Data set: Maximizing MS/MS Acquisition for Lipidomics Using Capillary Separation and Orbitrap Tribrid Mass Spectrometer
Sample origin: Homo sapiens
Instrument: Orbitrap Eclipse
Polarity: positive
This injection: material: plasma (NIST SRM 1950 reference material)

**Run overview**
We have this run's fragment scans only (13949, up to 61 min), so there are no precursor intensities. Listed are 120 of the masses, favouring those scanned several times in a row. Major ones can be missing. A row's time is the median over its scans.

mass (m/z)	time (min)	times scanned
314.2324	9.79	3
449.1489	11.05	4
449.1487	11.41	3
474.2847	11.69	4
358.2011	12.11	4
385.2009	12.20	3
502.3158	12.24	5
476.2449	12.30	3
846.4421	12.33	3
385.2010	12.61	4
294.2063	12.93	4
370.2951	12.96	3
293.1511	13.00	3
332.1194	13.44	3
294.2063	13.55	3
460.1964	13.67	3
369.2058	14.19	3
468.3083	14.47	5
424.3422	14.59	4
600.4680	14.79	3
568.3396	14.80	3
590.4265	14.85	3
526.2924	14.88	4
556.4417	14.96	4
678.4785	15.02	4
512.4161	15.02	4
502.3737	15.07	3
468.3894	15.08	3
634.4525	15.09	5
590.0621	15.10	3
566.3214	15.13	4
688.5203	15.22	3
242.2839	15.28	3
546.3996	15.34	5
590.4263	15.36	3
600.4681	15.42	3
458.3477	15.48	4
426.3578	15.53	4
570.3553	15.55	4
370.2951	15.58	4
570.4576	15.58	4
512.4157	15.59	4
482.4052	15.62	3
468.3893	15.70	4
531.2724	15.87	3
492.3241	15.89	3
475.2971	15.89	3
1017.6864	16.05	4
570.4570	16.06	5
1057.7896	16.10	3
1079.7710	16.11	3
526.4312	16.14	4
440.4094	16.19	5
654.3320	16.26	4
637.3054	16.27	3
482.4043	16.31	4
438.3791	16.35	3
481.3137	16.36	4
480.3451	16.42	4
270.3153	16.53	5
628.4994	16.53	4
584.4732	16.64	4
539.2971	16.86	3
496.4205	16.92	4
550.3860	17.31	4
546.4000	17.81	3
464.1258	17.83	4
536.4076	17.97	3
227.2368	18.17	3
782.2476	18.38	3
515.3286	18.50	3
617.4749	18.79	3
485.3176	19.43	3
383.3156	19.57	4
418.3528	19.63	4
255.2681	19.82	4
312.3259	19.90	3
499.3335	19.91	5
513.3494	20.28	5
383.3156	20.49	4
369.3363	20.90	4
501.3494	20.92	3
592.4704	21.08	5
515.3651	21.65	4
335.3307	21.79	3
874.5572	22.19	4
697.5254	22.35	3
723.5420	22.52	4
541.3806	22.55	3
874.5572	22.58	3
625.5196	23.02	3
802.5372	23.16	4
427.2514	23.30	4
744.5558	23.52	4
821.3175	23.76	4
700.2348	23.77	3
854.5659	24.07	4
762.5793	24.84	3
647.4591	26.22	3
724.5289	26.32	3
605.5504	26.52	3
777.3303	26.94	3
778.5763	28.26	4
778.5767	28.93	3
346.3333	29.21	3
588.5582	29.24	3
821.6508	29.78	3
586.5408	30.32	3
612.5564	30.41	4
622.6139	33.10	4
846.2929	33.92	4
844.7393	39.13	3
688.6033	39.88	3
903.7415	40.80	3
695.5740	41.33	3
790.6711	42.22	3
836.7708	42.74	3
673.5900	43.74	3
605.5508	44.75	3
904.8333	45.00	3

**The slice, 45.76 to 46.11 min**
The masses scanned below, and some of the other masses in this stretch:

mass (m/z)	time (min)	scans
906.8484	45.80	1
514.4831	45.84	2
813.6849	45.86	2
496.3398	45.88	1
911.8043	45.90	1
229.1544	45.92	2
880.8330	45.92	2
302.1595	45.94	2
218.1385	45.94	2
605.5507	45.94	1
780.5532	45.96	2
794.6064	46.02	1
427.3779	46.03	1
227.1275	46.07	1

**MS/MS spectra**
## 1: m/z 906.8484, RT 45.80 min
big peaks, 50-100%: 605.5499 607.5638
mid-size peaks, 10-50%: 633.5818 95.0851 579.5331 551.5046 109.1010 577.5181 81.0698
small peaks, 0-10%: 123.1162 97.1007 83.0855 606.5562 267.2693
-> Lipid: TG 54:1 (C57H108O6, [M+NH4]+).
Assigned peaks: 633.5818 C41H77O4+ | 607.5638 C39H75O4+ | 605.5499 C39H73O4+ | 579.5331 C37H71O4+ | 577.5181 C37H69O4+ | 123.1162 C9H15+ | 109.1010 C8H13+ | 97.1007 C7H13+ | 95.0851 C7H11+ | 83.0855 C6H11+ | 81.0698 C6H9+

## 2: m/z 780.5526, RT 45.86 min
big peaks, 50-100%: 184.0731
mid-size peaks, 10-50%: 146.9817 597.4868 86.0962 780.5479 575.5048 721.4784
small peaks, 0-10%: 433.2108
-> Composition C42H80NNaO8P+; not identified further.
Assigned peaks: 780.5479 C42H80NNaO8P+ (precursor) | 721.4784 C39H71NaO8P+ | 597.4868 C39H65O4+ | 575.5048 C40H65NO+• | 146.9817 C2H5NaO4P+ | 86.0962 C5H12N+

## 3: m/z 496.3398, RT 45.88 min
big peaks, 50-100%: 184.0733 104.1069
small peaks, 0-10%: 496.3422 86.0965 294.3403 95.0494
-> [M+H]+ of LPC 16:0, C24H50NO7P (rule-based lipid annotation). The spectrum gives chain length, not branching or attachment site.
Assigned peaks: 496.3422 C24H51NO7P+ (precursor) | 184.0733 C5H15NO4P+ | 104.1069 C5H14NO+ | 86.0965 C5H12N+

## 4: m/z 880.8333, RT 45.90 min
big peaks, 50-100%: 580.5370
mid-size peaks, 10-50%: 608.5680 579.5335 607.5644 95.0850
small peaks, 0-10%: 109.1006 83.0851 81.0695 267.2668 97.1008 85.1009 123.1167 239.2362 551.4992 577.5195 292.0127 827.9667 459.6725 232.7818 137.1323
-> Level 3: TG 52:0 | C55H106O6 | [M+NH4]+.
Assigned peaks: 607.5644 C39H75O4+ | 579.5335 C37H71O4+ | 267.2668 C18H35O+ | 239.2362 C16H31O+ | 123.1167 C9H15+ | 109.1006 C8H13+ | 97.1008 C7H13+ | 95.0850 C7H11+ | 85.1009 C6H13+ | 83.0851 C6H11+ | 81.0695 C6H9+

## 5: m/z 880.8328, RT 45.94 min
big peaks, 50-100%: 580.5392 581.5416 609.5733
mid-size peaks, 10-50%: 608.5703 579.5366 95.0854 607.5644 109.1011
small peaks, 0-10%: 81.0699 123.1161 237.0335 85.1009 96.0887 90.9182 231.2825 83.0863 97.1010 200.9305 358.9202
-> Lipid: TG 52:0 (C55H106O6, [M+NH4]+).
Assigned peaks: 607.5644 C39H75O4+ | 123.1161 C9H15+ | 109.1011 C8H13+ | 97.1010 C7H13+ | 95.0854 C7H11+ | 85.1009 C6H13+ | 81.0699 C6H9+

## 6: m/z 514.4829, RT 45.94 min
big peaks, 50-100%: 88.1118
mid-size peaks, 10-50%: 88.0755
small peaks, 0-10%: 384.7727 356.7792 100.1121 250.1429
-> Ion formula probably C31H64NO4+.

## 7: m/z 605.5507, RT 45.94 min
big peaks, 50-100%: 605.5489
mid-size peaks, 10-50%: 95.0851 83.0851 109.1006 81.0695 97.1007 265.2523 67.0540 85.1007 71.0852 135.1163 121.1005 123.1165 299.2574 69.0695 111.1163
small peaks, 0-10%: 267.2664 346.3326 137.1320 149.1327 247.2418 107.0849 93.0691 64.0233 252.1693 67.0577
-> Composition C39H73O4+; not identified further.
Assigned peaks: 605.5489 C39H73O4+ (precursor) | 299.2574 C18H35O3+ | 265.2523 C18H33O+ | 247.2418 C18H31+ | 149.1327 C11H17+ | 137.1320 C10H17+ | 135.1163 C10H15+ | 123.1165 C9H15+ | 121.1005 C9H13+ | 111.1163 C8H15+ | 109.1006 C8H13+ | 107.0849 C8H11+ | 97.1007 C7H13+ | 95.0851 C7H11+ | 93.0691 C7H9+ | 85.1007 C6H13+ | 83.0851 C6H11+ | 81.0695 C6H9+ | 71.0852 C5H11+ | 69.0695 C5H9+ | 67.0540 C5H7+

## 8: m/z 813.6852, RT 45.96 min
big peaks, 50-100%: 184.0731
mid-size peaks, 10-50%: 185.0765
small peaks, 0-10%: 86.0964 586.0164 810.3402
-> Level 3: SM 42:2;O2 | C47H93N2O6P | [M+H]+. Only the total of carbons and double bonds is known.
Assigned peaks: 184.0731 C5H15NO4P+ | 86.0964 C5H12N+

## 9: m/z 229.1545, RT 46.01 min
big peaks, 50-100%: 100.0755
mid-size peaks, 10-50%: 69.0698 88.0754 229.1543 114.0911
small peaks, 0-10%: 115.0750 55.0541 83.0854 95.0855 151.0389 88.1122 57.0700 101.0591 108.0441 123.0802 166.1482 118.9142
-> Ion formula probably C11H21N2O3+.
Assigned peaks: 229.1543 C11H21N2O3+ (precursor) | 115.0750 C6H11O2+ | 114.0911 C6H12NO+ | 100.0755 C5H10NO+ | 95.0855 C7H11+ | 88.0754 C4H10NO+ | 83.0854 C6H11+ | 69.0698 C5H9+ | 55.0541 C4H7+

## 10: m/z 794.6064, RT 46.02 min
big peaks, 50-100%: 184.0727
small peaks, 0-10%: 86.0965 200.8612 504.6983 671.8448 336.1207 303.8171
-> Level 3: PC O-38:5 | C46H84NO7P | [M+H]+. Only the total of carbons and double bonds is known.
Assigned peaks: 184.0727 C5H15NO4P+ | 86.0965 C5H12N+

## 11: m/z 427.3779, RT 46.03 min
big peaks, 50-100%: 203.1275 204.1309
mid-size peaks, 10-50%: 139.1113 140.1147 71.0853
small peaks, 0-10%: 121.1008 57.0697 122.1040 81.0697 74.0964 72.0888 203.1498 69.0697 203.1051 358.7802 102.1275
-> Ion C26H51O4+, likely [M+H]+ of C26H50O4; structure open.
Assigned peaks: 203.1275 C10H19O4+ | 139.1113 C9H15O+ | 121.1008 C9H13+ | 71.0853 C5H11+ | 57.0697 C4H9+

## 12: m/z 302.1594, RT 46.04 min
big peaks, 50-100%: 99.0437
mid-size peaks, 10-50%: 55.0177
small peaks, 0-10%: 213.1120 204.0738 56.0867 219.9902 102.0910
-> Ion C14H24NO6+, likely [M+NH4]+ of C14H20O6; structure open.
Assigned peaks: 213.1120 C11H17O4+ | 99.0437 C5H7O2+ | 55.0177 C3H3O+

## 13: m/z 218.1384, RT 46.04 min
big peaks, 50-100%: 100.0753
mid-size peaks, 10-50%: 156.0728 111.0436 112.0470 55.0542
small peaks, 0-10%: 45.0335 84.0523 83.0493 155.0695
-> Composition C10H20NO4+; not identified further.
Assigned peaks: 155.0695 C8H11O3+ | 111.0436 C6H7O2+ | 100.0753 C5H10NO+ | 83.0493 C5H7O+ | 55.0542 C4H7+ | 45.0335 C2H5O+

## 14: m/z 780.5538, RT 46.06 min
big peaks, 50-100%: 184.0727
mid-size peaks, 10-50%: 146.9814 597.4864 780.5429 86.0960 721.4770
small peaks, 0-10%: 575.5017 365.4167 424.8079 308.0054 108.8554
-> Composition C42H80NNaO8P+; not identified further. Class: Glycerophospholipids.
Assigned peaks: 780.5429 C42H80NNaO8P+ (precursor) | 721.4770 C39H71NaO8P+ | 597.4864 C39H65O4+ | 575.5017 C37H67O4+ | 146.9814 C2H5NaO4P+ | 86.0960 C5H12N+

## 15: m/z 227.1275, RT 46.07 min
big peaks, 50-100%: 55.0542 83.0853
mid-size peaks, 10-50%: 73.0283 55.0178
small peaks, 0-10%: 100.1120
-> Ion C12H19O4+, likely [M+H]+ of C12H18O4; structure open.
Assigned peaks: 83.0853 C6H11+ | 73.0283 C3H5O2+ | 55.0542 C4H7+ | 55.0178 C3H3O+
Structure candidates for C12H18O4 [M+H]+, most likely first: 1,6-Bis(acryloyloxy)hexane, C=CC(=O)OCCCCCCOC(=O)C=C (49%) | (3-methyl-5-prop-2-enoyloxypentyl) prop-2-enoate, C=CC(=O)OCCC(C)CCOC(=O)C=C (7%) | 2-prop-2-enoyloxyhexyl prop-2-enoate, C=CC(=O)OCC(CCCC)OC(=O)C=C (4%) | 5-prop-2-enoyloxyhexyl prop-2-enoate, C=CC(=O)OCCCCC(C)OC(=O)C=C (4%) | other (36%)

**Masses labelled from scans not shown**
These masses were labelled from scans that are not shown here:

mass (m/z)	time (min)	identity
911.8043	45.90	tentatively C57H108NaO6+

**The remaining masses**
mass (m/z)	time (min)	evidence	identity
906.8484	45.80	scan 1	TG 54:1, C57H108O6 [M+NH4]+
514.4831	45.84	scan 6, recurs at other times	tentatively C31H64NO4+ (perhaps background, or a peak's tail)
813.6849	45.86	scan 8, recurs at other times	SM 42:2;O2, C47H93N2O6P [M+H]+ (perhaps background, or a peak's tail)
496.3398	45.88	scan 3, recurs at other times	LPC 16:0, C24H50NO7P [M+H]+ (perhaps background, or a peak's tail)
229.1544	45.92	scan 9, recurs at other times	tentatively C11H21N2O3+ (perhaps background, or a peak's tail)
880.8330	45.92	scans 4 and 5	TG 52:0, C55H106O6 [M+NH4]+
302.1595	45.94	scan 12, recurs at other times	probably C14H20O6 [M+NH4]+ (perhaps background, or a peak's tail)
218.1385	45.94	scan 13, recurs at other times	C10H20NO4+ (perhaps background, or a peak's tail)
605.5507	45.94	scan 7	C39H73O4+
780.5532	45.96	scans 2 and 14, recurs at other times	C42H80NNaO8P+ (perhaps background, or a peak's tail)
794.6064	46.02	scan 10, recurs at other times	PC O-38:5, C46H84NO7P [M+H]+ (perhaps background, or a peak's tail)
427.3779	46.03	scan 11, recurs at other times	probably C26H50O4 [M+H]+ (perhaps background, or a peak's tail)
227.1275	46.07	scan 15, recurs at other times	probably C12H18O4 [M+H]+ (perhaps background, or a peak's tail)